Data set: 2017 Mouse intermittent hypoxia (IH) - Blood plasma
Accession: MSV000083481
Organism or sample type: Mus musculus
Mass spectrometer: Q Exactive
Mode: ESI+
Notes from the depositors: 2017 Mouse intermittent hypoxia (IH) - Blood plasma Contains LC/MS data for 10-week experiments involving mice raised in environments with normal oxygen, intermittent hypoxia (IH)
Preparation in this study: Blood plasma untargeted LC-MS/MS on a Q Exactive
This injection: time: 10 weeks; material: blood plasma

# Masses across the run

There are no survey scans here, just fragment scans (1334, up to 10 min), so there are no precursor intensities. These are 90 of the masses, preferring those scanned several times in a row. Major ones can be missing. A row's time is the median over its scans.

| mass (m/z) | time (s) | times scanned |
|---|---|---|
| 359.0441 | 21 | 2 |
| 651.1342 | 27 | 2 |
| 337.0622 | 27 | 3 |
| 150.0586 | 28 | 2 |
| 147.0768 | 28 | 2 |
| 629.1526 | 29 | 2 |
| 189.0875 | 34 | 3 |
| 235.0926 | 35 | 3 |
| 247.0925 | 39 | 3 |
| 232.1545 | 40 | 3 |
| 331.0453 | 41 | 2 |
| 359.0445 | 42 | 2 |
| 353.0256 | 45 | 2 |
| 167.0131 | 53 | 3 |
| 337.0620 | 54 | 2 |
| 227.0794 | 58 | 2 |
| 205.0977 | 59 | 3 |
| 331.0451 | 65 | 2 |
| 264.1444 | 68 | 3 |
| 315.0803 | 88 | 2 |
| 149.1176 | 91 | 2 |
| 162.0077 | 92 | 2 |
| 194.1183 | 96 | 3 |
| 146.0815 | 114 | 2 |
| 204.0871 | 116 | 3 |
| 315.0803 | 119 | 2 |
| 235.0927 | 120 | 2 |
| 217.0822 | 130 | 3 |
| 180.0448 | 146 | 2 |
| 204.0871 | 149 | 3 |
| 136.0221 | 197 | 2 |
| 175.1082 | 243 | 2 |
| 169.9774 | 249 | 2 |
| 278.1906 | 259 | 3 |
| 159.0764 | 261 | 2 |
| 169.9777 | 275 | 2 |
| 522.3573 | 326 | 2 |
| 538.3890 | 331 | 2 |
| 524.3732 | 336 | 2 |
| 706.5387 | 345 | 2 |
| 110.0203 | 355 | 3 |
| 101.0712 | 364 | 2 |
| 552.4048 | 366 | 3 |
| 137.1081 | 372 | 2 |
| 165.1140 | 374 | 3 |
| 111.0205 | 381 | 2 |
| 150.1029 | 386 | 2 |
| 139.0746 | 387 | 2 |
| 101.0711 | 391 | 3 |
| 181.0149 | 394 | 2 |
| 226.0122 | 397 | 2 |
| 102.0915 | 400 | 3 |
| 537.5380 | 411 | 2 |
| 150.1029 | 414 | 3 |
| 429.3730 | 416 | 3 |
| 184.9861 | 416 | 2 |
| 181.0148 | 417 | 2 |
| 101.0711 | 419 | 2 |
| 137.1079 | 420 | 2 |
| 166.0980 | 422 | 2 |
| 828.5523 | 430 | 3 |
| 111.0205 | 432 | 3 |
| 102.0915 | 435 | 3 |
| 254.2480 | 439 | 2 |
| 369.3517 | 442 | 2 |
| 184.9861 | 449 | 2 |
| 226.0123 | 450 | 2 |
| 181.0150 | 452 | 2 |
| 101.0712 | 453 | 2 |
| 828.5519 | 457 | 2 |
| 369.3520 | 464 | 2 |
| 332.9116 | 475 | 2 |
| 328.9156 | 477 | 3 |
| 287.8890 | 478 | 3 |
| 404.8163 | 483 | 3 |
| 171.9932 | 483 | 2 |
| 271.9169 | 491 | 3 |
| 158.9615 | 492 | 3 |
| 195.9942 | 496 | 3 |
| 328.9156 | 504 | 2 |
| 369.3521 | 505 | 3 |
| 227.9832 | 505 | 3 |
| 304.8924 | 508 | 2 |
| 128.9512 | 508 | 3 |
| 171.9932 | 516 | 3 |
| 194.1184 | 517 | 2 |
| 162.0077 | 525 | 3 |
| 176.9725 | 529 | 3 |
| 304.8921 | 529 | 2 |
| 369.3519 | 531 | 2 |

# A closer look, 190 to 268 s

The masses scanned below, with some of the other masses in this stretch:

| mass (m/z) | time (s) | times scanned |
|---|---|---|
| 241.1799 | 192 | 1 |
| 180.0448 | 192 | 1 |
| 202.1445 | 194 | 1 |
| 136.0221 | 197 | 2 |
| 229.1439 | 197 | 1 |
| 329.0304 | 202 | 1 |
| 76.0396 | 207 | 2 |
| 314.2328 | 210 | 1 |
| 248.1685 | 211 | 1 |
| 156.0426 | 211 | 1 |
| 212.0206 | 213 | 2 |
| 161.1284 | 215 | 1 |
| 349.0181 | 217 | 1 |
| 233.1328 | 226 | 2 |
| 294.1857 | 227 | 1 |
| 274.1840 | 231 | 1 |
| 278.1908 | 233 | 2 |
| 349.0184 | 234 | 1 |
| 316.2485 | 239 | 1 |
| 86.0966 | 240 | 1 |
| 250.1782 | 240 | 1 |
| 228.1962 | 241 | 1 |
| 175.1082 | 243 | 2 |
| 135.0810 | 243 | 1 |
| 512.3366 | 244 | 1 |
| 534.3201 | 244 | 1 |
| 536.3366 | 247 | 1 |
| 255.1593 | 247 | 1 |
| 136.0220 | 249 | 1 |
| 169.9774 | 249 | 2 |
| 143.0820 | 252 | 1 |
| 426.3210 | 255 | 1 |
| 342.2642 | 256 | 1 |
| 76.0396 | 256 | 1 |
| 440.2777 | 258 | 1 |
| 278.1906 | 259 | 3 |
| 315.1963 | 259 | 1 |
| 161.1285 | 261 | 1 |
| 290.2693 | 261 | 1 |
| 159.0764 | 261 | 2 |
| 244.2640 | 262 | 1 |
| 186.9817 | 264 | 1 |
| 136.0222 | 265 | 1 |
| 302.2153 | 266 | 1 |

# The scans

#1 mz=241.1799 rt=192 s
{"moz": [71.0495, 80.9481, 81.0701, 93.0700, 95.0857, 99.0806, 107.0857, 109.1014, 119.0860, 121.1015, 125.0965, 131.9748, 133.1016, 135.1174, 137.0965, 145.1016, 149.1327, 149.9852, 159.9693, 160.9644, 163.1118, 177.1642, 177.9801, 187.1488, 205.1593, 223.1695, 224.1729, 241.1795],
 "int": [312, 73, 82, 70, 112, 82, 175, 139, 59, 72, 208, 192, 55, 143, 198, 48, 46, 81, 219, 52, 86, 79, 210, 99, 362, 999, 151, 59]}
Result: Composition C14H25O3+; not identified further.
Peaks: 71.0495 C4H7O+; 81.0701 C6H9+; 93.0700 C7H9+; 95.0857 C7H11+; 99.0806 C6H11O+; 107.0857 C8H11+; 109.1014 C8H13+; 119.0860 C9H11+; 121.1015 C9H13+; 125.0965 C8H13O+; 135.1174 C10H15+; 137.0965 C9H13O+; 145.1016 C11H13+; 149.1327 C11H17+; 163.1118 C11H15O+; 177.1642 C13H21+; 187.1488 C14H19+; 205.1593 C14H21O+; 223.1695 C14H23O2+; 241.1795 precursor

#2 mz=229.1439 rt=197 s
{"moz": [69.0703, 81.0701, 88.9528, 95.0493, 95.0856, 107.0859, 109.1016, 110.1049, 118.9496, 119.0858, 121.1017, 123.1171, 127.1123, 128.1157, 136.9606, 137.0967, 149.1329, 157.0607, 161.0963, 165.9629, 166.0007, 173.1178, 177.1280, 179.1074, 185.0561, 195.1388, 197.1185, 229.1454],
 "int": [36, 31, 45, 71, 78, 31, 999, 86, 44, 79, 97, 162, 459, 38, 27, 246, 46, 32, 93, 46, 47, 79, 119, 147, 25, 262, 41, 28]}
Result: Ion C12H21O4+, likely [M+H]+ of C12H20O4; structure open. Class: Keto acids and derivatives.
Peaks: 95.0493 C6H7O+; 95.0856 C7H11+; 109.1016 C8H13+; 119.0858 C9H11+; 121.1017 C9H13+; 123.1171 C9H15+; 127.1123 C8H15O+; 137.0967 C9H13O+; 149.1329 C11H17+; 161.0963 C11H13O+; 173.1178 C9H17O3+; 179.1074 C11H15O2+; 197.1185 C11H17O3+; 229.1454 precursor

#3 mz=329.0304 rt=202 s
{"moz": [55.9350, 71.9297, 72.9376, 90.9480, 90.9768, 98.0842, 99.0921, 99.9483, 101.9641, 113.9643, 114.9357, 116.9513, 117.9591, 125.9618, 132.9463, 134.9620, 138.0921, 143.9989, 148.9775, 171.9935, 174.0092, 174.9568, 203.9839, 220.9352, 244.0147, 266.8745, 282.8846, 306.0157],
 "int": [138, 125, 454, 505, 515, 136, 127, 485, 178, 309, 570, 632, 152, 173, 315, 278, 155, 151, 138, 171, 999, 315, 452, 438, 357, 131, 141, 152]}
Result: Reads as inorganic or metal-containing ion.

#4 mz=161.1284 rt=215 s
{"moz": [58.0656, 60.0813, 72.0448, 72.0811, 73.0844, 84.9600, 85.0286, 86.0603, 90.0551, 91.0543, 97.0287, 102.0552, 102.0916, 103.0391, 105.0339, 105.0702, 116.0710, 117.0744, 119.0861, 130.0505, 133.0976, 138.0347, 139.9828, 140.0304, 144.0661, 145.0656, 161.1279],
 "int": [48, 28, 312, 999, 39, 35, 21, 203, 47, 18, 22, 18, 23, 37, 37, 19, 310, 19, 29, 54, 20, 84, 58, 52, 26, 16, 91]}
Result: Composition C7H17N2O2+; not identified further.
Peaks: 58.0656 C3H8N+; 72.0448 C3H6NO+; 72.0811 C4H10N+; 86.0603 C4H8NO+; 90.0551 C3H8NO2+; 116.0710 C5H10NO2+; 161.1279 precursor

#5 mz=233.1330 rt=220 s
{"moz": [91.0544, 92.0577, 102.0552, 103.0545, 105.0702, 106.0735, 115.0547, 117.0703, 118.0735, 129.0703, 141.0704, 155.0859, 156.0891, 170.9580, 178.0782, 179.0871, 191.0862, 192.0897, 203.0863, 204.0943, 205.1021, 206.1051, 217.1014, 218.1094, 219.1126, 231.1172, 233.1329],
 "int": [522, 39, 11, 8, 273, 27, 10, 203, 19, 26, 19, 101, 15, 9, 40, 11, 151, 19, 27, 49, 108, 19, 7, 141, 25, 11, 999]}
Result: Composition C18H17+; not identified further.
Peaks: 91.0544 C7H7+; 105.0702 C8H9+; 117.0703 C9H9+; 129.0703 C10H9+; 155.0859 C12H11+; 191.0862 C15H11+; 203.0863 C16H11+; 205.1021 C16H13+; 218.1094 C17H14+•; 233.1329 precursor

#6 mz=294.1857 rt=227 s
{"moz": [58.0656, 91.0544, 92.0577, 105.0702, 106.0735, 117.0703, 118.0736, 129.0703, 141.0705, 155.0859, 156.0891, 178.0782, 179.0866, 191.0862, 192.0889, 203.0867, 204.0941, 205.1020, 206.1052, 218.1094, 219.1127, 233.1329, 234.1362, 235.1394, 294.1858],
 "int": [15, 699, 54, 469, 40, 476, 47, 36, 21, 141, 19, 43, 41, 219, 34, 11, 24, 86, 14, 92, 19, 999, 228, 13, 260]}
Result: Composition C20H24NO+; not identified further.
Peaks: 91.0544 C7H7+; 105.0702 C8H9+; 117.0703 C9H9+; 155.0859 C12H11+; 179.0866 C14H11+; 191.0862 C15H11+; 205.1020 C16H13+; 233.1329 C18H17+; 294.1858 precursor

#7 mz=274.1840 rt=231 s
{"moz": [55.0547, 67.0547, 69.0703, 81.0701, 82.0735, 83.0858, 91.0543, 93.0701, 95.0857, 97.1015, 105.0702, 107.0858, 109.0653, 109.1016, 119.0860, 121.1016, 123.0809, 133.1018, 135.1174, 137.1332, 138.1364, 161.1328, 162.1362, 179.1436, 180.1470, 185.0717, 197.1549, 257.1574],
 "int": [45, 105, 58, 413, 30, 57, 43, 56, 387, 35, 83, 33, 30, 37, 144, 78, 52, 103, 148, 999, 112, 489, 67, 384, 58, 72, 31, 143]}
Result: Composition C14H28NO2S+; not identified further.
Peaks: 55.0547 C4H7+; 67.0547 C5H7+; 69.0703 C5H9+; 81.0701 C6H9+; 83.0858 C6H11+; 91.0543 C7H7+; 93.0701 C7H9+; 95.0857 C7H11+; 105.0702 C8H9+; 119.0860 C9H11+; 121.1016 C9H13+; 123.0809 C8H11O+; 133.1018 C10H13+; 135.1174 C10H15+; 137.1332 C10H17+; 161.1328 C12H17+; 179.1436 C12H19O+; 257.1574 C14H25O2S+

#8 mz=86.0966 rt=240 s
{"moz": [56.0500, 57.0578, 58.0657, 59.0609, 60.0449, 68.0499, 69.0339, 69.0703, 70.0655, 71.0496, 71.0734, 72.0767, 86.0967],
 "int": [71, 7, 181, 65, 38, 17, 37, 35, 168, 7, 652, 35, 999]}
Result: Ion C5H12N+, likely [M+H]+ of C5H11N; structure open.
Peaks: 56.0500 C3H6N+; 58.0657 C3H8N+; 69.0703 C5H9+; 70.0655 C4H8N+; 86.0967 precursor

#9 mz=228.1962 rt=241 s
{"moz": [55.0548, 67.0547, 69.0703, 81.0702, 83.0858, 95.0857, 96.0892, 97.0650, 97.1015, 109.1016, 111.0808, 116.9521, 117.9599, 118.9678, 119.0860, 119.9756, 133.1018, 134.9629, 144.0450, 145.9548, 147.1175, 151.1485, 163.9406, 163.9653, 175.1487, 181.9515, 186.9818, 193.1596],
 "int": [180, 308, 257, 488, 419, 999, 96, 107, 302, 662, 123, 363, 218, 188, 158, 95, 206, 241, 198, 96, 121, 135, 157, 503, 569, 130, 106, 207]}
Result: Composition C13H26NO2+; not identified further.
Peaks: 55.0548 C4H7+; 67.0547 C5H7+; 69.0703 C5H9+; 81.0702 C6H9+; 83.0858 C6H11+; 95.0857 C7H11+; 97.0650 C6H9O+; 97.1015 C7H13+; 109.1016 C8H13+; 111.0808 C7H11O+; 119.0860 C9H11+; 133.1018 C10H13+; 147.1175 C11H15+; 151.1485 C11H19+; 175.1487 C13H19+; 193.1596 C13H21O+

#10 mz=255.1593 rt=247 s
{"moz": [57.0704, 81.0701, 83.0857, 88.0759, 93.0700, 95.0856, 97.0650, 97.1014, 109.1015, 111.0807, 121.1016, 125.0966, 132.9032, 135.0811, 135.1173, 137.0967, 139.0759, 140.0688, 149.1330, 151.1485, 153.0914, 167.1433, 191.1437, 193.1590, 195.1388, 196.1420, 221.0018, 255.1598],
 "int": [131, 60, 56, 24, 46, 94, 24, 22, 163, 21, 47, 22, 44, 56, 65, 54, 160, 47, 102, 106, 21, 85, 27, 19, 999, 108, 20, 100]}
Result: Composition C14H23O4+; not identified further.
Peaks: 57.0704 C4H9+; 81.0701 C6H9+; 83.0857 C6H11+; 93.0700 C7H9+; 95.0856 C7H11+; 109.1015 C8H13+; 121.1016 C9H13+; 135.0811 C9H11O+; 135.1173 C10H15+; 137.0967 C9H13O+; 139.0759 C8H11O2+; 149.1330 C11H17+; 151.1485 C11H19+; 167.1433 C11H19O+; 195.1388 C12H19O2+; 255.1598 precursor

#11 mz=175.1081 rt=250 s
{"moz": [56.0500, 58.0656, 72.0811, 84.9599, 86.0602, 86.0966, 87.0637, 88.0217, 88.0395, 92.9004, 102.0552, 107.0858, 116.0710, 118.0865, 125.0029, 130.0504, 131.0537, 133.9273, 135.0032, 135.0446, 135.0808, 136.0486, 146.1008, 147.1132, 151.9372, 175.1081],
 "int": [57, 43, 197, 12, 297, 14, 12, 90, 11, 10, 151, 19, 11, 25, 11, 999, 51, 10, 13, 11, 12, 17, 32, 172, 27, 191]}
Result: Composition C7H15N2O3+; not identified further.
Peaks: 56.0500 C3H6N+; 58.0656 C3H8N+; 72.0811 C4H10N+; 86.0602 C4H8NO+; 102.0552 C4H8NO2+; 130.0504 C5H8NO3+; 147.1132 C6H15N2O2+; 175.1081 precursor

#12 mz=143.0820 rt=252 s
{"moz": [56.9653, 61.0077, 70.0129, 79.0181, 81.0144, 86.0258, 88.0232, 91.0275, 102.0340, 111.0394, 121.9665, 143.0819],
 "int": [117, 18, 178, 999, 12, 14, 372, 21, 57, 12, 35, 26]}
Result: Best ion formula, uncertain: C6H11N2O2+. The call may need more than this one scan.
Peaks: 79.0181 C5H3O+; 143.0819 precursor

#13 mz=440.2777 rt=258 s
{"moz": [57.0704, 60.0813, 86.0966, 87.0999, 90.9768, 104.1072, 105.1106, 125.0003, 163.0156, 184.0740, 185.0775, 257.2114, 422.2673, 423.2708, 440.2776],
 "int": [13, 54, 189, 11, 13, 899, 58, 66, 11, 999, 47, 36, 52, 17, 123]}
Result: Lipid: LPC 12:0 (C20H42NO7P, [M+H]+).
Peaks: 60.0813 C3H10N+; 86.0966 C5H12N+; 104.1072 C5H14NO+; 125.0003 C2H6O4P+; 184.0740 C5H15NO4P+; 422.2673 C20H41NO6P+; 440.2776 precursor

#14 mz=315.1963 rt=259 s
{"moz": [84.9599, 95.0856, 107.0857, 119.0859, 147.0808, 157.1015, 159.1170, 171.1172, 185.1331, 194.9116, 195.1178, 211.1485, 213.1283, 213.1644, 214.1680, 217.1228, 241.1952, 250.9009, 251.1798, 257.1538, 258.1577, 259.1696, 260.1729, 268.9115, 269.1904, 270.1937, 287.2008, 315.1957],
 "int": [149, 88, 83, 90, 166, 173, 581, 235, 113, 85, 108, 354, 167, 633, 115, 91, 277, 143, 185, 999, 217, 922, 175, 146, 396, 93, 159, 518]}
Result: Composition C20H27O3+; not identified further.
Peaks: 95.0856 C7H11+; 107.0857 C8H11+; 119.0859 C9H11+; 147.0808 C10H11O+; 157.1015 C12H13+; 159.1170 C12H15+; 171.1172 C13H15+; 185.1331 C14H17+; 195.1178 C15H15+; 211.1485 C16H19+; 213.1283 C15H17O+; 213.1644 C16H21+; 217.1228 C14H17O2+; 241.1952 C18H25+; 251.1798 C19H23+; 257.1538 C17H21O2+; 259.1696 C17H23O2+; 269.1904 C19H25O+; 287.2008 C19H27O2+; 315.1957 precursor

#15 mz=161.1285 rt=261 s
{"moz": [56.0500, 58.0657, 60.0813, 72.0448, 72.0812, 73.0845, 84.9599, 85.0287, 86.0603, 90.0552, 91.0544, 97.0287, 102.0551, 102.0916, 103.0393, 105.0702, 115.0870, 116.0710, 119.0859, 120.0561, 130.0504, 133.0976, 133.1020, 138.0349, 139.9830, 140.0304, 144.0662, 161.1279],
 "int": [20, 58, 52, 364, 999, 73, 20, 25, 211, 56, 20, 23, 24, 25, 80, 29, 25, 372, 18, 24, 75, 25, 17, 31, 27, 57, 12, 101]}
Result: Composition C7H17N2O2+; not identified further.
Peaks: 58.0657 C3H8N+; 60.0813 C3H10N+; 72.0448 C3H6NO+; 72.0812 C4H10N+; 86.0603 C4H8NO+; 90.0552 C3H8NO2+; 116.0710 C5H10NO2+; 161.1279 precursor

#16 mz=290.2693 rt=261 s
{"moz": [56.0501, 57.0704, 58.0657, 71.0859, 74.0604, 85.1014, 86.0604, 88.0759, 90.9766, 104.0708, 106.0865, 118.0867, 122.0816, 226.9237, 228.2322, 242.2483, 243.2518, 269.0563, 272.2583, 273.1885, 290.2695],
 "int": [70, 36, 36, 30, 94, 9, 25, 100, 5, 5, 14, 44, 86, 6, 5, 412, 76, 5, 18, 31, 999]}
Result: Composition C16H36NO3+; not identified further. Class: Organonitrogen compounds.
Peaks: 56.0501 C3H6N+; 57.0704 C4H9+; 58.0657 C3H8N+; 71.0859 C5H11+; 74.0604 C3H8NO+; 86.0604 C4H8NO+; 88.0759 C4H10NO+; 118.0867 C5H12NO2+; 122.0816 C4H12NO3+; 242.2483 C15H32NO+; 272.2583 C16H34NO2+; 290.2695 precursor

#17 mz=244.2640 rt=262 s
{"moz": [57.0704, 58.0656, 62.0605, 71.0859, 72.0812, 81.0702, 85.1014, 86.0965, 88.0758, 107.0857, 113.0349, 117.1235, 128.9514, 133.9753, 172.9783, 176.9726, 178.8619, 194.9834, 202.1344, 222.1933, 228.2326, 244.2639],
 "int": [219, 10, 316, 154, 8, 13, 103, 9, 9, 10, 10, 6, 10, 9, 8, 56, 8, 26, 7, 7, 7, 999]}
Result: Ion C15H34NO+, likely [M+H]+ of C15H33NO; structure open.
Ranked candidates for C15H33NO [M+H]+: 2-(tridecan-2-ylamino)ethanol, CCCCCCCCCCCC(C)NCCO: 0.15; none of these: 0.85
Peaks: 57.0704 C4H9+; 62.0605 C2H8NO+; 71.0859 C5H11+; 81.0702 C6H9+; 85.1014 C6H13+; 244.2639 precursor

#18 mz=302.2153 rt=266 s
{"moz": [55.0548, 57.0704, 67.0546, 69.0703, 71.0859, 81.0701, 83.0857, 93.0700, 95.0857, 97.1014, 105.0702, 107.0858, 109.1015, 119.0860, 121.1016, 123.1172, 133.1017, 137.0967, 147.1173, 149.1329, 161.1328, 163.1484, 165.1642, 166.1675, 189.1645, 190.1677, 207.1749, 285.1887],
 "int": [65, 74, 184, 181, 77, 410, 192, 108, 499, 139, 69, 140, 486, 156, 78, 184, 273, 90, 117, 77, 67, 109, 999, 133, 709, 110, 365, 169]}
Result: Best ion formula, uncertain: C16H32NO2S+.
Peaks: 55.0548 C4H7+; 57.0704 C4H9+; 67.0546 C5H7+; 69.0703 C5H9+; 71.0859 C5H11+; 81.0701 C6H9+; 83.0857 C6H11+; 93.0700 C7H9+; 95.0857 C7H11+; 97.1014 C7H13+; 105.0702 C8H9+; 107.0858 C8H11+; 109.1015 C8H13+; 119.0860 C9H11+; 121.1016 C9H13+; 123.1172 C9H15+; 133.1017 C10H13+; 137.0967 C9H13O+; 147.1173 C11H15+; 149.1329 C11H17+; 161.1328 C12H17+; 163.1484 C12H19+; 165.1642 C12H21+; 189.1645 C14H21+; 207.1749 C14H23O+; 285.1887 C16H29O2S+

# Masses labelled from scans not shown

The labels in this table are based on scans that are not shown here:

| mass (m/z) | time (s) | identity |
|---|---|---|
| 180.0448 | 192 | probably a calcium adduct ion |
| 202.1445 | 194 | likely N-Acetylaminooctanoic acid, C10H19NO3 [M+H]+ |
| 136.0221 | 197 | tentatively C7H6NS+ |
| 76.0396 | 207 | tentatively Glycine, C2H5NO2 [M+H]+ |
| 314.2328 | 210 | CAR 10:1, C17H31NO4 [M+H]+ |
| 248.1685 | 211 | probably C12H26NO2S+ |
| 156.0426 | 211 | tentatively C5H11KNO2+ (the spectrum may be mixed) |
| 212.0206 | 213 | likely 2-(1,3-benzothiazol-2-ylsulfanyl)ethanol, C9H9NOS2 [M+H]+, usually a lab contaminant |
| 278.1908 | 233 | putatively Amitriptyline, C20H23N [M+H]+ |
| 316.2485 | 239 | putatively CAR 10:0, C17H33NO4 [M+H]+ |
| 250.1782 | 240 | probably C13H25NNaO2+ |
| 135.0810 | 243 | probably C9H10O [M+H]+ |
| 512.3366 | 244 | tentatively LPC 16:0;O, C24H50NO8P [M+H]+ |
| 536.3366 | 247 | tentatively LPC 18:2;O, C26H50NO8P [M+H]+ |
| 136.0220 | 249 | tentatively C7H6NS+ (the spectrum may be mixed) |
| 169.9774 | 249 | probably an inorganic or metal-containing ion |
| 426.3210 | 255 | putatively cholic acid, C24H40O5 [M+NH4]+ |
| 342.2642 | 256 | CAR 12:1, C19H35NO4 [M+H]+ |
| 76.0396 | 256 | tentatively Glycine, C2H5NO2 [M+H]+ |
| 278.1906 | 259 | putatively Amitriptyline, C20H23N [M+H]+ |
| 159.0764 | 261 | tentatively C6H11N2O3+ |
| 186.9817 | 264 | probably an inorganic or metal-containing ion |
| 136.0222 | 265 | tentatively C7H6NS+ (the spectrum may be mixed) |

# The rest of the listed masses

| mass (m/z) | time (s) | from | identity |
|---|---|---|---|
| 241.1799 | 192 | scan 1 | C14H25O3+ |
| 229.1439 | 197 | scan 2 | probably C12H20O4 [M+H]+ |
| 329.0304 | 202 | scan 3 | probably an inorganic or metal-containing ion |
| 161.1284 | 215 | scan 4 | C7H17N2O2+ |
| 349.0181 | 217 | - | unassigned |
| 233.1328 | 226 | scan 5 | C18H17+ |
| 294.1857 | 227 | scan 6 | C20H24NO+ |
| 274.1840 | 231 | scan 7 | C14H28NO2S+ |
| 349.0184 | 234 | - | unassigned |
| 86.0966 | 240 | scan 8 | probably C5H11N [M+H]+ |
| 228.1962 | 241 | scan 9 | C13H26NO2+ |
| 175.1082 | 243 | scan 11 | C7H15N2O3+ |
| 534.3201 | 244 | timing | probably [M+Na]+ of the molecule that gives 512.3366 (tentatively LPC 16:0;O) |
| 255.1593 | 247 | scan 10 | C14H23O4+ |
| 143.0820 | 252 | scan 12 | tentatively C6H11N2O2+ |
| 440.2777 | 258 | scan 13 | LPC 12:0, C20H42NO7P [M+H]+ |
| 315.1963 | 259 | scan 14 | C20H27O3+ |
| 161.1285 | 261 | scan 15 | C7H17N2O2+ |
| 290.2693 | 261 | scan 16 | C16H36NO3+ |
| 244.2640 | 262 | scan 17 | probably C15H33NO [M+H]+ |
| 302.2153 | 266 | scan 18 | tentatively C16H32NO2S+ |

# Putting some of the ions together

- At 244 s, 2 masses probably come from one molecule, tentatively LPC 16:0;O (C24H50NO8P): 512.3366 [M+H]+ and 534.3201 [M+Na]+.